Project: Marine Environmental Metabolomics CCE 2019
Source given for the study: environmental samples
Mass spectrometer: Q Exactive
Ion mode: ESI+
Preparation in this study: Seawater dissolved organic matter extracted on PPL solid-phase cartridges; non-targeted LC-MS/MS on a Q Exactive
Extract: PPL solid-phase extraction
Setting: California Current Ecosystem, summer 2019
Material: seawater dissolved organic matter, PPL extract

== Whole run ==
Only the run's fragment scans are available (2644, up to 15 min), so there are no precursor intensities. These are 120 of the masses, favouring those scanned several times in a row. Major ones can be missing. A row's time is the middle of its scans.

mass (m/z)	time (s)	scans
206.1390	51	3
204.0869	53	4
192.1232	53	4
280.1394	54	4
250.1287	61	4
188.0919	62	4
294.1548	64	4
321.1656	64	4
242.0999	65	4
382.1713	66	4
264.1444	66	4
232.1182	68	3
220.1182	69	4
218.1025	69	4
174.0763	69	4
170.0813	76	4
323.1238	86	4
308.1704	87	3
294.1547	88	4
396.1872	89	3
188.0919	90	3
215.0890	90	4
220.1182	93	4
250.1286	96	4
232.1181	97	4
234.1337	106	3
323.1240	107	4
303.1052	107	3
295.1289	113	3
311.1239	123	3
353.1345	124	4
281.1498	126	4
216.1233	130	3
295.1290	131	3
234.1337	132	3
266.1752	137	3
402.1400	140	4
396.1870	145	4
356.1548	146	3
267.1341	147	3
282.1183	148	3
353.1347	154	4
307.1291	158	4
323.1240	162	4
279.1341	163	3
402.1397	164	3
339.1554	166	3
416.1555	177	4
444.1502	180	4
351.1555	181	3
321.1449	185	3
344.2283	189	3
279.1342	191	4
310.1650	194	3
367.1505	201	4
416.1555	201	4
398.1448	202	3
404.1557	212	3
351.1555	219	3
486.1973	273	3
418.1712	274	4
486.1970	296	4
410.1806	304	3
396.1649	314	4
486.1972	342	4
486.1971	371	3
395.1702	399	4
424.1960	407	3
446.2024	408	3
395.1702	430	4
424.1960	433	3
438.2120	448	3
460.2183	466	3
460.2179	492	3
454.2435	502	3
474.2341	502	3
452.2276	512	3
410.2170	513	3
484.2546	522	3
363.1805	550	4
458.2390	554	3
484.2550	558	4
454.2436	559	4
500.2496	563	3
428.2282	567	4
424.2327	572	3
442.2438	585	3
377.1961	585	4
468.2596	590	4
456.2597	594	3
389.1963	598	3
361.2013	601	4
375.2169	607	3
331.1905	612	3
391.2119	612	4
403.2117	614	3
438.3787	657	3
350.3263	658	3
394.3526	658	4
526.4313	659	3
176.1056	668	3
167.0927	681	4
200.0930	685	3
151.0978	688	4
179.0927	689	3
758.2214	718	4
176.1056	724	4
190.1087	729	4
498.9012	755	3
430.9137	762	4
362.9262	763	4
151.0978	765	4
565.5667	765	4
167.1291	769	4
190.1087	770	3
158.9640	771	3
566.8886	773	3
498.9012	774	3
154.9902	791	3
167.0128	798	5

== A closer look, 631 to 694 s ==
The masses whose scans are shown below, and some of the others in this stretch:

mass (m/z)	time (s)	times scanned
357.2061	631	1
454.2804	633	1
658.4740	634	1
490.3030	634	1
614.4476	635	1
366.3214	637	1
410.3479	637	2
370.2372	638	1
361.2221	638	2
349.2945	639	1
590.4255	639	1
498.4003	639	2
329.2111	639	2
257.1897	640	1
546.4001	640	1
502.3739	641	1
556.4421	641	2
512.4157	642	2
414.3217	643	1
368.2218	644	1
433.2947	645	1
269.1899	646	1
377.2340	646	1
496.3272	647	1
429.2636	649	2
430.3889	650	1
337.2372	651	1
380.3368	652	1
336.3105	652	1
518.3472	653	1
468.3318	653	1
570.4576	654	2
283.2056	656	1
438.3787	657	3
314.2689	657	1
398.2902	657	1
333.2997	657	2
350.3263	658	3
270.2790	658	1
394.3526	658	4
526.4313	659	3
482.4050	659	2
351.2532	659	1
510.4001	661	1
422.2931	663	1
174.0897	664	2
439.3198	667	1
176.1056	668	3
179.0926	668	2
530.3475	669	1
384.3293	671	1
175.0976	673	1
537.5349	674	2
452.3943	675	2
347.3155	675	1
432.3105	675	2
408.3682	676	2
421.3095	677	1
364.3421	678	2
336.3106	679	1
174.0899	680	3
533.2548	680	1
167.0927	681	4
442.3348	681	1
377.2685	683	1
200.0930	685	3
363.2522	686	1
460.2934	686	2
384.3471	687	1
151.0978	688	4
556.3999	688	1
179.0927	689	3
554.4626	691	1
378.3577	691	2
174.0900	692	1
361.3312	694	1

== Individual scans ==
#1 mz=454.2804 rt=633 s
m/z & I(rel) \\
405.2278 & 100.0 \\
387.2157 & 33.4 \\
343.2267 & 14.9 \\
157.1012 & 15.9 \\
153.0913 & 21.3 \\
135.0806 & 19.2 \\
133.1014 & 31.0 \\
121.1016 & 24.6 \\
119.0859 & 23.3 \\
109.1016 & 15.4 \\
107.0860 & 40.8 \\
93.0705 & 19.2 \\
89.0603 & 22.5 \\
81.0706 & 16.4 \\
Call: C24H40NO7+; most likely C24H36O7 as [M+NH4]+. No structure assigned. Estimated probability 0.98.
Annotated peaks:
m/z 81.0706 C6H9+
m/z 93.0705 C7H9+
m/z 107.0860 C8H11+
m/z 109.1016 C8H13+
m/z 119.0859 C9H11+
m/z 121.1016 C9H13+
m/z 133.1014 C10H13+
m/z 135.0806 C9H11O+
m/z 153.0913 C9H13O2+
m/z 157.1012 C12H13+
m/z 343.2267 C22H31O3+
m/z 405.2278 C23H33O6+

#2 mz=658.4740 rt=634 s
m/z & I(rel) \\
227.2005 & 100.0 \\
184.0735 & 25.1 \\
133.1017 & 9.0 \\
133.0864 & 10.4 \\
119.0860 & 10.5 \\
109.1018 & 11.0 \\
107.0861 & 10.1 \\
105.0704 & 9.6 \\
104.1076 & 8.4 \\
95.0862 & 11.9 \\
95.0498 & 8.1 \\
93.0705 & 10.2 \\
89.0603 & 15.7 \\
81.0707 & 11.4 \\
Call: C32H68NO12+; most likely C32H64O12 as [M+NH4]+. No structure assigned. Estimated probability 0.95.
Ranked candidates for C32H64O12 [M+NH4]+:
CCCCCCCCCCCC(=O)OCCOCCOCCOCCOCCOCCOCCOCCOCCOCCO: 53%
other: 47%
Annotated peaks:
m/z 81.0707 C6H9+
m/z 89.0603 C4H9O2+
m/z 93.0705 C7H9+
m/z 95.0498 C6H7O+
m/z 95.0862 C7H11+
m/z 105.0704 C8H9+
m/z 107.0861 C8H11+
m/z 109.1018 C8H13+
m/z 119.0860 C9H11+
m/z 133.0864 C6H13O3+
m/z 133.1017 C10H13+
m/z 227.2005 C14H27O2+

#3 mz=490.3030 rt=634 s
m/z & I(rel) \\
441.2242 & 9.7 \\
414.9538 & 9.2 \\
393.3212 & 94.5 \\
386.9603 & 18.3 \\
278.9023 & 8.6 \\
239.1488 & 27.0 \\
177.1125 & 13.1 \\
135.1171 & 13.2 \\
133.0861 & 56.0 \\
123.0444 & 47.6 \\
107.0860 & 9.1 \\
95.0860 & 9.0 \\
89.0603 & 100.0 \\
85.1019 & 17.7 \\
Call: Best ion formula, uncertain: C21H48NO9S+. This scan alone may not settle the call. Estimated probability 0.64.
Ranked candidates for C21H44O9S [M+NH4]+:
CCCCCCCCCCCOCCOCCOCCOCCOCCOS(=O)(=O)O (in silico): 10%
other: 90%
Annotated peaks:
m/z 85.1019 C6H13+
m/z 89.0603 C4H9O2+
m/z 95.0860 C7H11+
m/z 107.0860 C8H11+
m/z 123.0444 C7H7O2+
m/z 133.0861 C6H13O3+
m/z 135.1171 C10H15+
m/z 177.1125 C8H17O4+
m/z 239.1488 C10H23O6+
m/z 393.3212 C21H45O6+ loss of H3NO3S

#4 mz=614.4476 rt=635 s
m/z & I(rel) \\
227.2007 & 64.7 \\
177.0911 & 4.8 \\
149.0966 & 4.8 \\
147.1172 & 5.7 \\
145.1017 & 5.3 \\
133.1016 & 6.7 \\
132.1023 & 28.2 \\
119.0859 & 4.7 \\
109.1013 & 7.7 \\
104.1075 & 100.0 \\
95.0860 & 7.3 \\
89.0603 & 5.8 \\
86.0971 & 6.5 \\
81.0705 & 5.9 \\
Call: Ion formula C30H64NO11+; adduct and structure open. Estimated probability 0.94.
Annotated peaks:
m/z 81.0705 C6H9+
m/z 89.0603 C4H9O2+
m/z 95.0860 C7H11+
m/z 109.1013 C8H13+
m/z 119.0859 C9H11+
m/z 133.1016 C10H13+
m/z 145.1017 C11H13+
m/z 147.1172 C11H15+
m/z 149.0966 C10H13O+
m/z 177.0911 C11H13O2+
m/z 227.2007 C14H27O2+

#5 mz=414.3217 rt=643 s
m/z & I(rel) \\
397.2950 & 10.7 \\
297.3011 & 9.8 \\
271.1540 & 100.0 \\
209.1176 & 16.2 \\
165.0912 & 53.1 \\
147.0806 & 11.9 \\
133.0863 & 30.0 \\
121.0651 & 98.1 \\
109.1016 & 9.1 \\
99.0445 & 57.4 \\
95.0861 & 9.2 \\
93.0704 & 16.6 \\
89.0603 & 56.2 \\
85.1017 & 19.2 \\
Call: Ion formula C23H44NO5+; adduct and structure open. Estimated probability 1.00.
Annotated peaks:
m/z 85.1017 C6H13+
m/z 93.0704 C7H9+
m/z 95.0861 C7H11+
m/z 99.0445 C5H7O2+
m/z 109.1016 C8H13+
m/z 121.0651 C8H9O+
m/z 147.0806 C10H11O+
m/z 165.0912 C10H13O2+
m/z 209.1176 C12H17O3+
m/z 271.1540 C14H23O5+
m/z 397.2950 C23H41O5+ loss of NH3

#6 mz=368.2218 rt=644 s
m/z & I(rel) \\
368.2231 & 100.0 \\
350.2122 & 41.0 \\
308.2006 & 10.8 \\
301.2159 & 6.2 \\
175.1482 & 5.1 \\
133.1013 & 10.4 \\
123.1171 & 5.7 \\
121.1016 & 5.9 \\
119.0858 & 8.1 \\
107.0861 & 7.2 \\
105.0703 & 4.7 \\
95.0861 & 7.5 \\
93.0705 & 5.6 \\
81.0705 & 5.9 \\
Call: Ion formula C23H30NO3+; adduct and structure open. Estimated probability 1.00.
Annotated peaks:
m/z 81.0705 C6H9+
m/z 93.0705 C7H9+
m/z 95.0861 C7H11+
m/z 105.0703 C8H9+
m/z 107.0861 C8H11+
m/z 119.0858 C9H11+
m/z 121.1016 C9H13+
m/z 123.1171 C9H15+
m/z 133.1013 C10H13+
m/z 175.1482 C13H19+
m/z 350.2122 C23H28NO2+ loss of H2O
m/z 368.2231 precursor

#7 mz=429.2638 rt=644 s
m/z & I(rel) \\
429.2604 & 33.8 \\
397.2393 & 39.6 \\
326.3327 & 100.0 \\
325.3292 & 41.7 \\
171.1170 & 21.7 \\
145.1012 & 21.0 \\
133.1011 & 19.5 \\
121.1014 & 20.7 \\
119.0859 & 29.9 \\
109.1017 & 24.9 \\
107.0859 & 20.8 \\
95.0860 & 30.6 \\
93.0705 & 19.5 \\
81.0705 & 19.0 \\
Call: Best ion formula, uncertain: C26H37O5+. Estimated probability 0.52.
Annotated peaks:
m/z 81.0705 C6H9+
m/z 93.0705 C7H9+
m/z 95.0860 C7H11+
m/z 107.0859 C8H11+
m/z 109.1017 C8H13+
m/z 119.0859 C9H11+
m/z 121.1014 C9H13+
m/z 133.1011 C10H13+
m/z 145.1012 C11H13+
m/z 171.1170 C13H15+
m/z 397.2393 C25H33O4+ loss of CH4O
m/z 429.2604 precursor

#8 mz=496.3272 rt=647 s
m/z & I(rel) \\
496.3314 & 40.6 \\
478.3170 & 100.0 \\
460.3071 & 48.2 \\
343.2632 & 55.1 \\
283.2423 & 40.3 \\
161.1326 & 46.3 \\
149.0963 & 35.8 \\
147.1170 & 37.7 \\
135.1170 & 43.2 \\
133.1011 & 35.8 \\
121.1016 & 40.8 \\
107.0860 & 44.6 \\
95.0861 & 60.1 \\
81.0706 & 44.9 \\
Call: Ion formula C27H46NO7+; adduct and structure open. Estimated probability 0.98.
Annotated peaks:
m/z 81.0706 C6H9+
m/z 95.0861 C7H11+
m/z 107.0860 C8H11+
m/z 121.1016 C9H13+
m/z 133.1011 C10H13+
m/z 135.1170 C10H15+
m/z 147.1170 C11H15+
m/z 149.0963 C10H13O+
m/z 161.1326 C12H17+
m/z 283.2423 C21H31+
m/z 343.2632 C23H35O2+
m/z 460.3071 C27H42NO5+ loss of 2 H2O
m/z 478.3170 C27H44NO6+ loss of H2O
m/z 496.3314 precursor

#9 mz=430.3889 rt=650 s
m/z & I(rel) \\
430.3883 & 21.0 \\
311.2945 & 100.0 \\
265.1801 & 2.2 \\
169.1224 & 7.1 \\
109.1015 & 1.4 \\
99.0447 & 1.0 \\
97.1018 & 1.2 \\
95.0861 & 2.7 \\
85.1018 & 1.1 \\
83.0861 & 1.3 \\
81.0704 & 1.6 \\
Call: Ion formula C25H52NO4+; adduct and structure open. Estimated probability 0.93. Likely class: Fatty Acyls.
Annotated peaks:
m/z 169.1224 C10H17O2+
m/z 311.2945 C20H39O2+
m/z 430.3883 precursor

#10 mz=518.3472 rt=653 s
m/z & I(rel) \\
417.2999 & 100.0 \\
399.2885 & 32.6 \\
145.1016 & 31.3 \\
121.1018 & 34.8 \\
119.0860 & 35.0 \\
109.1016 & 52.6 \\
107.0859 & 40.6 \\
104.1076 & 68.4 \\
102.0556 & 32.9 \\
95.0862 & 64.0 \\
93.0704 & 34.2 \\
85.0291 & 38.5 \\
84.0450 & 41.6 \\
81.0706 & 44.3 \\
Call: Ion formula C30H48NO6+; adduct and structure open. Estimated probability 0.91.
Annotated peaks:
m/z 81.0706 C6H9+
m/z 84.0450 C4H6NO+
m/z 85.0291 C4H5O2+
m/z 93.0704 C7H9+
m/z 95.0862 C7H11+
m/z 102.0556 C4H8NO2+
m/z 104.1076 C5H14NO+
m/z 107.0859 C8H11+
m/z 109.1016 C8H13+
m/z 119.0860 C9H11+
m/z 121.1018 C9H13+
m/z 145.1016 C11H13+
m/z 417.2999 C26H41O4+

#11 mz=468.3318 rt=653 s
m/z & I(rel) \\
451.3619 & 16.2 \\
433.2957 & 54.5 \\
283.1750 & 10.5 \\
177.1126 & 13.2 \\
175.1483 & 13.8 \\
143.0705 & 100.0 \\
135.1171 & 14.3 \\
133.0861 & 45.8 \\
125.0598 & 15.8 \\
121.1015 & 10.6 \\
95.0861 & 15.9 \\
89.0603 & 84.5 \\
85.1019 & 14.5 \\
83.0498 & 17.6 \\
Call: C26H46NO6+; most likely C26H42O6 as [M+NH4]+. No structure assigned. Estimated probability 0.96.
Annotated peaks:
m/z 83.0498 C5H7O+
m/z 85.1019 C6H13+
m/z 95.0861 C7H11+
m/z 121.1015 C9H13+
m/z 125.0598 C7H9O2+
m/z 135.1171 C10H15+
m/z 143.0705 C7H11O3+
m/z 175.1483 C13H19+
m/z 433.2957 C26H41O5+ loss of H2O + NH3

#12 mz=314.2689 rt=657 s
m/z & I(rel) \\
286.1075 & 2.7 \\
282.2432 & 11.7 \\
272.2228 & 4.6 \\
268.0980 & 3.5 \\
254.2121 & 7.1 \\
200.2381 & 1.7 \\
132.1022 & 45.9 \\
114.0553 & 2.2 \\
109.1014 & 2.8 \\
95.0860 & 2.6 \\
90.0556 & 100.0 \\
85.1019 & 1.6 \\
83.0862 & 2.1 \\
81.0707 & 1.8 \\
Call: C18H36NO3+; most likely C18H35NO3 as [M+H]+. No structure assigned. Estimated probability 0.94. Likely class: Carboxylic acids and derivatives.
Annotated peaks:
m/z 90.0556 C3H8NO2+
m/z 132.1022 C6H14NO2+
m/z 254.2121 C15H28NO2+ loss of C3H8O
m/z 272.2228 C15H30NO3+ loss of C3H6
m/z 282.2432 C17H32NO2+ loss of CH4O

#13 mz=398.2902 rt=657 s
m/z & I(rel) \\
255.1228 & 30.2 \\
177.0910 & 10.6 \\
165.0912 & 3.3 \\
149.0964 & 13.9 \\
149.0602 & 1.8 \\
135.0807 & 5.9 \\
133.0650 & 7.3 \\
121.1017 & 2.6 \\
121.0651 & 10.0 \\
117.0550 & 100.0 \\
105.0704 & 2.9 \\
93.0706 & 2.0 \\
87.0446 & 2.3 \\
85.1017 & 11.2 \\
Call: Ion formula C22H40NO5+; adduct and structure open. Estimated probability 1.00. Likely class: Phenol ethers.
Annotated peaks:
m/z 85.1017 C6H13+
m/z 117.0550 C5H9O3+
m/z 121.0651 C8H9O+
m/z 133.0650 C9H9O+
m/z 135.0807 C9H11O+
m/z 149.0964 C10H13O+
m/z 177.0910 C11H13O2+
m/z 255.1228 C13H19O5+

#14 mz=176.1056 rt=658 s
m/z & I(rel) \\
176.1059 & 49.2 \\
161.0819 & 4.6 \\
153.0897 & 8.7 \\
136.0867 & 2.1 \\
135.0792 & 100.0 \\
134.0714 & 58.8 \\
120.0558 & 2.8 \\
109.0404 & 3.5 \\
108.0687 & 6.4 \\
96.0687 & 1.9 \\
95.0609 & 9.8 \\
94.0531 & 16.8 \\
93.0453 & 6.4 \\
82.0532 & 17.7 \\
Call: Low-mass fragments fit 134.0714 C7H8N3+. Formula: undetermined. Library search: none.

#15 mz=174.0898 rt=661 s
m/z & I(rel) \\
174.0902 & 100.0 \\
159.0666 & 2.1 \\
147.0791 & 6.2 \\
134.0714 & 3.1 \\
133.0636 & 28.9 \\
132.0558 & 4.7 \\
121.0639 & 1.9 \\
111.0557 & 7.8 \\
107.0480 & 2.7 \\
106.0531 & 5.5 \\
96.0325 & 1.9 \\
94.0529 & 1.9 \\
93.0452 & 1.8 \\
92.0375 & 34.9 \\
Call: Precursor loses HCN to 147.0791. Low-mass fragments fit 134.0714 C7H8N3+, 132.0558 C7H6N3+. Formula: undetermined. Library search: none.

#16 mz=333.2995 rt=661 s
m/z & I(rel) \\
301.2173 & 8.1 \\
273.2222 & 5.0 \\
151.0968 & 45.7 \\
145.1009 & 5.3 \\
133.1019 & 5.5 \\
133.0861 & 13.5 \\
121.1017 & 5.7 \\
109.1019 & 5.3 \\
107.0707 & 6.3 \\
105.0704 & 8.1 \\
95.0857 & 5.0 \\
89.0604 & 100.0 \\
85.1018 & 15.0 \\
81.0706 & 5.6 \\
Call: [M+H]+ of C19H40O4; a weak lead is 2-[2-(2-tridecoxyethoxy)ethoxy]ethanol, CCCCCCCCCCCCCOCCOCCOCCO or something close to it. Estimated probability 0.51. Likely class: Organooxygen compounds.
Ranked candidates for C19H40O4 [M+H]+:
2-[2-(2-tridecoxyethoxy)ethoxy]ethanol, CCCCCCCCCCCCCOCCOCCOCCO: 18%
other: 82%
Annotated peaks:
m/z 81.0706 C6H9+
m/z 85.1018 C6H13+
m/z 95.0857 C7H11+
m/z 105.0704 C8H9+
m/z 107.0707 C4H11O3+
m/z 109.1019 C8H13+
m/z 121.1017 C9H13+
m/z 133.1019 C10H13+
m/z 151.0968 C6H15O4+

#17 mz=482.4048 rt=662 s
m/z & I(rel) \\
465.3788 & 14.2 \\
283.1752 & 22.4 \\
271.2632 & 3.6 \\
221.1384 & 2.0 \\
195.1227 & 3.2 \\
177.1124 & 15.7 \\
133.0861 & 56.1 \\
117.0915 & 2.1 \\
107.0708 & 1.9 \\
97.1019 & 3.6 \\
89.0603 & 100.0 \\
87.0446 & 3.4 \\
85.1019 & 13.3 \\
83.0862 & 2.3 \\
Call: C25H56NO7+; most likely C25H52O7 as [M+NH4]+. No structure assigned. Estimated probability 0.86. Likely class: Organooxygen compounds.
Ranked candidates for C25H52O7 [M+NH4]+:
CCCCCCCCCCCCCOCCOCCOCCOCCOCCOCCO: 27%
CCCCCCCCCCCC(C)OCCOCCOCCOCCOCCOCCO (in silico): 8%
other: 65%
Annotated peaks:
m/z 85.1019 C6H13+
m/z 283.1752 C12H27O7+
m/z 465.3788 C25H53O7+ loss of NH3

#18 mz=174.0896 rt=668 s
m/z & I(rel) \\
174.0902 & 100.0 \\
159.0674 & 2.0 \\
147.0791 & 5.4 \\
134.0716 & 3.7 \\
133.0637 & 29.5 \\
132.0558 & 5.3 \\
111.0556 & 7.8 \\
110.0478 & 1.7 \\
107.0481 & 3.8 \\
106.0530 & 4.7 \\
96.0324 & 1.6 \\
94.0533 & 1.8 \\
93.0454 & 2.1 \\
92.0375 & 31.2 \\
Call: Precursor loses HCN to 147.0791. Low-mass fragments fit 159.0674 C8H7N4+, 134.0716 C7H8N3+, 132.0558 C7H6N3+, 111.0556 C5H7N2O+. Formula: undetermined. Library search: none.

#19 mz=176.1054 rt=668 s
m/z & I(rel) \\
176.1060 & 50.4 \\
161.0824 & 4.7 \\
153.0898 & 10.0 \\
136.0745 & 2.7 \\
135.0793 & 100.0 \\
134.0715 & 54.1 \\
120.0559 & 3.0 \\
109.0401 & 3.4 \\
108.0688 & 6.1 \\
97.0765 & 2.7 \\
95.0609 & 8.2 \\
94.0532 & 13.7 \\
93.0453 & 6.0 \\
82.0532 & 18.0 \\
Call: Low-mass fragments fit 134.0715 C7H8N3+. Formula: undetermined. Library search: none.

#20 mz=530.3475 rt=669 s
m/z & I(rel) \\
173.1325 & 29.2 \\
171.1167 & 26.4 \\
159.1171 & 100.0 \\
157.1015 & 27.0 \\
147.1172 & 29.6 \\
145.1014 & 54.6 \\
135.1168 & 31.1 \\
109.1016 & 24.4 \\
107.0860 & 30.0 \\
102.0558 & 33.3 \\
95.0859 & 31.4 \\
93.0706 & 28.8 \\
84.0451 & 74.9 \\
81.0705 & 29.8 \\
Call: Ion formula C31H48NO6+; adduct and structure open. Estimated probability 0.99.
Annotated peaks:
m/z 81.0705 C6H9+
m/z 84.0451 C4H6NO+
m/z 93.0706 C7H9+
m/z 95.0859 C7H11+
m/z 102.0558 C4H8NO2+
m/z 107.0860 C8H11+
m/z 109.1016 C8H13+
m/z 135.1168 C10H15+
m/z 145.1014 C11H13+
m/z 147.1172 C11H15+
m/z 157.1015 C12H13+
m/z 159.1171 C12H15+
m/z 171.1167 C13H15+
m/z 173.1325 C13H17+

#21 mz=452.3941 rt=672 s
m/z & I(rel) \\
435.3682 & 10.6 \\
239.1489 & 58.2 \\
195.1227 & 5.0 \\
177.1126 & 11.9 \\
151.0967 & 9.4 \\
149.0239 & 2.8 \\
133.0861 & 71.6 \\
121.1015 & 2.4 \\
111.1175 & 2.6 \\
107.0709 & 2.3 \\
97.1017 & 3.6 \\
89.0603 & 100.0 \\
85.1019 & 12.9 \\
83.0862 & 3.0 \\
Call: [M+NH4]+ of C24H50O6; probably CCCCCCCCCCCCCCOCCOCCOCCOCCOCCO or a near isomer. Estimated probability 0.74. Likely class: Organooxygen compounds.
Annotated peaks:
m/z 85.1019 C6H13+
m/z 151.0967 C6H15O4+
m/z 195.1227 C8H19O5+
m/z 239.1489 C10H23O6+
m/z 435.3682 C24H51O6+ loss of NH3

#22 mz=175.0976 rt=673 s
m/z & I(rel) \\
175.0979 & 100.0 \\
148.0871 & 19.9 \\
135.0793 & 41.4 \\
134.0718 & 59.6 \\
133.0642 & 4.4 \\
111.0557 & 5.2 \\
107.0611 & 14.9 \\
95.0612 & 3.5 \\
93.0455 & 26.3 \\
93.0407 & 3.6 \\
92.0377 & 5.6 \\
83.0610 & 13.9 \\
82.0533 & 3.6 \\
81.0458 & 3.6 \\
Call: Ion formula C9H11N4+; adduct and structure open. Estimated probability 0.97.
Annotated peaks:
m/z 81.0458 C4H5N2+ loss of C5H6N2
m/z 83.0610 C4H7N2+ loss of C5H4N2
m/z 93.0455 C5H5N2+ loss of C4H6N2
m/z 95.0612 C5H7N2+ loss of C4H4N2
m/z 107.0611 C6H7N2+ loss of C3H4N2
m/z 134.0718 C7H8N3+ loss of C2H3N
m/z 135.0793 C7H9N3+•
m/z 148.0871 C8H10N3+ loss of HCN
m/z 175.0979 precursor

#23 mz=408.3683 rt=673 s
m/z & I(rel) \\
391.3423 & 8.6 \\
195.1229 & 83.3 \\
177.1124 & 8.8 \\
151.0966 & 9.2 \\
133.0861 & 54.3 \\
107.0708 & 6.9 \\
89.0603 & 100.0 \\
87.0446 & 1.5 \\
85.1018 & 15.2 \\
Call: [M+NH4]+ of C22H46O5; a weak lead is 2-[2-[2-(2-tetradecoxyethoxy)ethoxy]ethoxy]ethanol, CCCCCCCCCCCCCCOCCOCCOCCOCCO or something close to it. Estimated probability 0.64. Likely class: Organooxygen compounds.
Annotated peaks:
m/z 85.1018 C6H13+
m/z 107.0708 C4H11O3+
m/z 151.0966 C6H15O4+
m/z 195.1229 C8H19O5+
m/z 391.3423 C22H47O5+ loss of NH3

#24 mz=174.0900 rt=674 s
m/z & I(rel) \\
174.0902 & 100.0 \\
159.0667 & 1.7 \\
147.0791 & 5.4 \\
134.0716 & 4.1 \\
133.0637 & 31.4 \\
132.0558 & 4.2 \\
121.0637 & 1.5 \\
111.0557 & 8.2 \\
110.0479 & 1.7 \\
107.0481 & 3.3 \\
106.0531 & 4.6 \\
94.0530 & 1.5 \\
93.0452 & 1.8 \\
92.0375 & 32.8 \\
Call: Precursor loses HCN to 147.0791. Low-mass fragments fit 134.0716 C7H8N3+, 132.0558 C7H6N3+. Formula: undetermined. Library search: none.

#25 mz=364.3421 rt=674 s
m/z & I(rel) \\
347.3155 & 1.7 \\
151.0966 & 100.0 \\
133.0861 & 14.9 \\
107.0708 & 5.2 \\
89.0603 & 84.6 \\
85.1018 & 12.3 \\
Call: [M+NH4]+ of C20H42O4; a weak lead is 2-[2-(2-tetradecoxyethoxy)ethoxy]ethanol, CCCCCCCCCCCCCCOCCOCCOCCO or something close to it. Estimated probability 0.61. Likely class: Organooxygen compounds.
Annotated peaks:
m/z 85.1018 C6H13+
m/z 107.0708 C4H11O3+
m/z 151.0966 C6H15O4+

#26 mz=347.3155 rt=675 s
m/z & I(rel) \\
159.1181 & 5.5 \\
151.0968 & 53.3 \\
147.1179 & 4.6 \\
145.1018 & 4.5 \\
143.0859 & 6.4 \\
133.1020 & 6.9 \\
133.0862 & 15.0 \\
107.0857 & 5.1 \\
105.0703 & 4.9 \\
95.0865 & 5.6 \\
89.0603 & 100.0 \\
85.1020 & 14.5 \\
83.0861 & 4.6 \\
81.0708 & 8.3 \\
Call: Appears at about the same time as scan 25, and together they fit one molecule, C20H42O4, as [M+NH4]+ there and [M+H]+ here. [M+H]+ of C20H42O4; probably 2-[2-(2-tetradecoxyethoxy)ethoxy]ethanol, CCCCCCCCCCCCCCOCCOCCOCCO or a near isomer. Estimated probability 0.70.
Annotated peaks:
m/z 81.0708 C6H9+
m/z 83.0861 C6H11+
m/z 85.1020 C6H13+
m/z 95.0865 C7H11+
m/z 105.0703 C8H9+
m/z 107.0857 C8H11+
m/z 133.1020 C10H13+
m/z 147.1179 C11H15+
m/z 151.0968 C6H15O4+

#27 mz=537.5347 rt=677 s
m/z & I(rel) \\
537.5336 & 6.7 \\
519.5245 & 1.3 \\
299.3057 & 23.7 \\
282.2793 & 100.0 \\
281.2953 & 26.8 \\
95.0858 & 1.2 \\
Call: [M+H]+ of C34H68N2O2; probably N-[2-(hexadecanoylamino)ethyl]hexadecanamide, CCCCCCCCCCCCCCCC(=O)NCCNC(=O)CCCCCCCCCCCCCCC or a near isomer. Estimated probability 0.73. Likely class: Fatty Acyls.
Annotated peaks:
m/z 281.2953 C18H37N2+
m/z 282.2793 C18H36NO+
m/z 299.3057 C18H39N2O+
m/z 537.5336 precursor

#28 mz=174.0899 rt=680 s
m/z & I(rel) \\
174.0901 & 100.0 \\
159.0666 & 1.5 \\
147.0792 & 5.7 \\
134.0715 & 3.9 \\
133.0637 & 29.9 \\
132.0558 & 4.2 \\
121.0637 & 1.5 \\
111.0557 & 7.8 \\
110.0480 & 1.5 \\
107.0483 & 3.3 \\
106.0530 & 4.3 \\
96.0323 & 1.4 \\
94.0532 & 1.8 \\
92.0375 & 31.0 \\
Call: Precursor loses HCN to 147.0792. Low-mass fragments fit 134.0715 C7H8N3+, 132.0558 C7H6N3+. Formula: undetermined. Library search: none.

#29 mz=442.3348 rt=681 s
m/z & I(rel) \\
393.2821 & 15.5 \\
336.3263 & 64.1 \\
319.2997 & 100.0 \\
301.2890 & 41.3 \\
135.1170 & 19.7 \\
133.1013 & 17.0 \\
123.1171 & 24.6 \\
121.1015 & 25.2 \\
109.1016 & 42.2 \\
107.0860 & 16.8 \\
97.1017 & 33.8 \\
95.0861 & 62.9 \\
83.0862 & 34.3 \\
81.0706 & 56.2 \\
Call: C25H48NO3S+ fits the precursor's mass; [M+H]+ of C25H47NO3S. Structure not assigned.
Annotated peaks:
m/z 81.0706 C6H9+
m/z 83.0862 C6H11+
m/z 95.0861 C7H11+
m/z 97.1017 C7H13+
m/z 107.0860 C8H11+
m/z 109.1016 C8H13+
m/z 121.1015 C9H13+
m/z 123.1171 C9H15+
m/z 133.1013 C10H13+
m/z 135.1170 C10H15+
m/z 301.2890 C22H37+
m/z 319.2997 C22H39O+
m/z 336.3263 C22H42NO+
m/z 393.2821 C24H41O2S+

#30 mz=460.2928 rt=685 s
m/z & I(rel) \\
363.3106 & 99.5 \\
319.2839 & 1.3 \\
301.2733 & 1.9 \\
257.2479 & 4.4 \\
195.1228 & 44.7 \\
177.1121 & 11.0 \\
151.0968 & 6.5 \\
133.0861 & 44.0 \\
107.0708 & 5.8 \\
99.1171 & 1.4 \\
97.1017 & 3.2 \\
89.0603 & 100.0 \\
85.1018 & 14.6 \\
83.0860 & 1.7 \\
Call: [M+NH4]+ of C20H42O8S; probably CCCCCCCCCCCCOCCOCCOCCOCCOS(=O)(=O)O or a near isomer. Estimated probability 0.75. Likely class: Organic sulfuric acids and derivatives.
Annotated peaks:
m/z 85.1018 C6H13+
m/z 89.0603 C4H9O2+
m/z 107.0708 C4H11O3+
m/z 133.0861 C6H13O3+
m/z 151.0968 C6H15O4+
m/z 177.1121 C8H17O4+
m/z 195.1228 C8H19O5+
m/z 257.2479 C16H33O2+
m/z 363.3106 C20H43O5+ loss of H3NO3S

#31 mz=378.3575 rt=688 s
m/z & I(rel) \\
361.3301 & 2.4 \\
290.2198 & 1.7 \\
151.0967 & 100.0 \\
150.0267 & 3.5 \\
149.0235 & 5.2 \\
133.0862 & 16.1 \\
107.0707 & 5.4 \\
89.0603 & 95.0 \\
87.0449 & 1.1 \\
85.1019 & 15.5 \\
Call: [M+NH4]+ of C21H44O4; a weak lead is 2-[2-(2-pentadecoxyethoxy)ethoxy]ethanol, CCCCCCCCCCCCCCCOCCOCCOCCO or something close to it. Estimated probability 0.66. Likely class: Organooxygen compounds.
Annotated peaks:
m/z 85.1019 C6H13+
m/z 107.0707 C4H11O3+
m/z 151.0967 C6H15O4+

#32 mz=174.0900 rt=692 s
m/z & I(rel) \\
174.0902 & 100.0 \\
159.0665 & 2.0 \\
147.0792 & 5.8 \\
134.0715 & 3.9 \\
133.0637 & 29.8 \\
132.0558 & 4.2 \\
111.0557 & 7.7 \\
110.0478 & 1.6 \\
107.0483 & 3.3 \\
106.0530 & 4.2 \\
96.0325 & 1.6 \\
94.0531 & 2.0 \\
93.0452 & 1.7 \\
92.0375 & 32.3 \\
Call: Precursor loses HCN to 147.0792. Low-mass fragments fit 134.0715 C7H8N3+, 132.0558 C7H6N3+. Formula: undetermined. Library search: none.

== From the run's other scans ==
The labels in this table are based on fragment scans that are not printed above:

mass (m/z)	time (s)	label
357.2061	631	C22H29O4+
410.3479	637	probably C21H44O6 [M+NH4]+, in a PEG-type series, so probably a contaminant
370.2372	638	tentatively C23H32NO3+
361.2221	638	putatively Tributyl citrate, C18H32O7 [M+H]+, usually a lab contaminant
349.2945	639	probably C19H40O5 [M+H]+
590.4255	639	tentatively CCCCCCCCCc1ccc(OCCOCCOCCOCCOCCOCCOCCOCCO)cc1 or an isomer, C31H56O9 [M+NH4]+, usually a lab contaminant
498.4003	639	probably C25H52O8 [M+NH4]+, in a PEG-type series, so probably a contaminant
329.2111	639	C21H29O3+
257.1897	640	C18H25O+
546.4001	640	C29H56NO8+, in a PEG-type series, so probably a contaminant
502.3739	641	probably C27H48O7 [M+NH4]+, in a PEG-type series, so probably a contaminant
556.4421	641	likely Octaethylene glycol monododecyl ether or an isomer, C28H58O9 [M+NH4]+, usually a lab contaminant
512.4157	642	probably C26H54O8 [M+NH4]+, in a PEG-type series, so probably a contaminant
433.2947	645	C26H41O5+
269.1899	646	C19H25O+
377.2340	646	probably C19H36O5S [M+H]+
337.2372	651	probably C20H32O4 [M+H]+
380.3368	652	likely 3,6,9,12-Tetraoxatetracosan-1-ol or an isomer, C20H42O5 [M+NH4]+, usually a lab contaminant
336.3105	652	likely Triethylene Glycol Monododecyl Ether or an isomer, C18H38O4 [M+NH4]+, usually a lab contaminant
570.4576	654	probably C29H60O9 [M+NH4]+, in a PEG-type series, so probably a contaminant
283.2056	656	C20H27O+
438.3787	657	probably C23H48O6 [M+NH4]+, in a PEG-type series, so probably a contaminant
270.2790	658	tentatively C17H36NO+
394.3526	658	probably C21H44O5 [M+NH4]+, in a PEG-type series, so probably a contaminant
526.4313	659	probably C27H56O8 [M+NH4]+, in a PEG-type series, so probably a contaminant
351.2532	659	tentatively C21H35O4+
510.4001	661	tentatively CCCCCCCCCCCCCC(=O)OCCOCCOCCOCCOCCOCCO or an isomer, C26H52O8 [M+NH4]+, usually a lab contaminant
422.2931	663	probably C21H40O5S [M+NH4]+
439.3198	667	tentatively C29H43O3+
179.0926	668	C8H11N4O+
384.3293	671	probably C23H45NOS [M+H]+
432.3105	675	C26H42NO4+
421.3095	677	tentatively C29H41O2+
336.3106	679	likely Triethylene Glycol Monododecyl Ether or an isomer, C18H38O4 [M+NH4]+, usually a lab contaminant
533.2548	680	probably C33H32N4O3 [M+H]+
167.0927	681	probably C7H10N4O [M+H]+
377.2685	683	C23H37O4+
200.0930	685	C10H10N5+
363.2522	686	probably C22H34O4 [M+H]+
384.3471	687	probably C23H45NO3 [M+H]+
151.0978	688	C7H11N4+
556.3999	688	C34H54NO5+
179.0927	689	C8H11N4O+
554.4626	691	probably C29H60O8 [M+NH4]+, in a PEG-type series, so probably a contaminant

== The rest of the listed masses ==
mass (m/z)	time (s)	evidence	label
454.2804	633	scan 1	probably C24H36O7 [M+NH4]+
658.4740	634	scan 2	probably C32H64O12 [M+NH4]+
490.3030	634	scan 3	tentatively C21H48NO9S+
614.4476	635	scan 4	C30H64NO11+
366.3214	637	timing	probably [M+NH4]+ of the molecule that gives 349.2945 (C19H40O5)
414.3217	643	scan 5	C23H44NO5+, in a PEG-type series, so probably a contaminant
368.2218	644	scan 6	C23H30NO3+
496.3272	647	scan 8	C27H46NO7+
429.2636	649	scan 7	tentatively C26H37O5+
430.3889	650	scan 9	C25H52NO4+
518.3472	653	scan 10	C30H48NO6+
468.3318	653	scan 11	probably C26H42O6 [M+NH4]+
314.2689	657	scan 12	probably C18H35NO3 [M+H]+
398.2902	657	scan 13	C22H40NO5+
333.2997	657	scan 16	tentatively 2-[2-(2-tridecoxyethoxy)ethoxy]ethanol or an isomer, C19H40O4 [M+H]+, usually a lab contaminant
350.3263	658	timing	probably [M+NH4]+ of the molecule that gives 333.2997 (tentatively 2-[2-(2-tridecoxyethoxy)ethoxy]ethanol or an isomer), usually a lab contaminant
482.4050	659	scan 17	probably C25H52O7 [M+NH4]+, in a PEG-type series, so probably a contaminant
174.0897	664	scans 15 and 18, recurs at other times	unlabelled (perhaps background, or a peak's tail)
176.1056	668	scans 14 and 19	unlabelled
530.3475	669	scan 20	C31H48NO6+
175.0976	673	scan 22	C9H11N4+
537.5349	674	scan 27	likely N-[2-(hexadecanoylamino)ethyl]hexadecanamide or an isomer, C34H68N2O2 [M+H]+, usually a lab contaminant
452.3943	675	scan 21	likely CCCCCCCCCCCCCCOCCOCCOCCOCCOCCO or an isomer, C24H50O6 [M+NH4]+, usually a lab contaminant
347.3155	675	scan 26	likely 2-[2-(2-tetradecoxyethoxy)ethoxy]ethanol or an isomer, C20H42O4 [M+H]+, usually a lab contaminant
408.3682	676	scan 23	tentatively 2-[2-[2-(2-tetradecoxyethoxy)ethoxy]ethoxy]ethanol or an isomer, C22H46O5 [M+NH4]+, usually a lab contaminant
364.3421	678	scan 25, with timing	probably [M+NH4]+ of the molecule that gives 347.3155 (likely 2-[2-(2-tetradecoxyethoxy)ethoxy]ethanol or an isomer), usually a lab contaminant
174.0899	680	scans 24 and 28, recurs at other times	unlabelled (perhaps background, or a peak's tail)
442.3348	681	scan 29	probably C25H47NO3S [M+H]+
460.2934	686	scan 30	likely CCCCCCCCCCCCOCCOCCOCCOCCOS(=O)(=O)O or an isomer, C20H42O8S [M+NH4]+, usually a lab contaminant
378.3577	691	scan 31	tentatively 2-[2-(2-pentadecoxyethoxy)ethoxy]ethanol or an isomer, C21H44O4 [M+NH4]+, usually a lab contaminant
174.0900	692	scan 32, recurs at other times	unlabelled (perhaps background, or a peak's tail)
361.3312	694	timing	probably [M+H]+ of the molecule that gives 378.3577 (tentatively 2-[2-(2-pentadecoxyethoxy)ethoxy]ethanol or an isomer), usually a lab contaminant

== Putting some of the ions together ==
- At 639 s, 2 masses probably come from one molecule, C19H40O5: 349.2945 [M+H]+ and 366.3214 [M+NH4]+.
- At 657 s, 2 masses probably come from one molecule, tentatively 2-[2-(2-tridecoxyethoxy)ethoxy]ethanol or an isomer (C19H40O4), usually a lab contaminant: 333.2997 [M+H]+ and 350.3263 [M+NH4]+.
- At 675 s, 2 masses probably come from one molecule, likely 2-[2-(2-tetradecoxyethoxy)ethoxy]ethanol or an isomer (C20H42O4), usually a lab contaminant: 347.3155 [M+H]+ and 364.3421 [M+NH4]+.
- At 691 s, 2 masses probably come from one molecule, tentatively 2-[2-(2-pentadecoxyethoxy)ethoxy]ethanol or an isomer (C21H44O4), usually a lab contaminant: 378.3577 [M+NH4]+ and 361.3312 [M+H]+.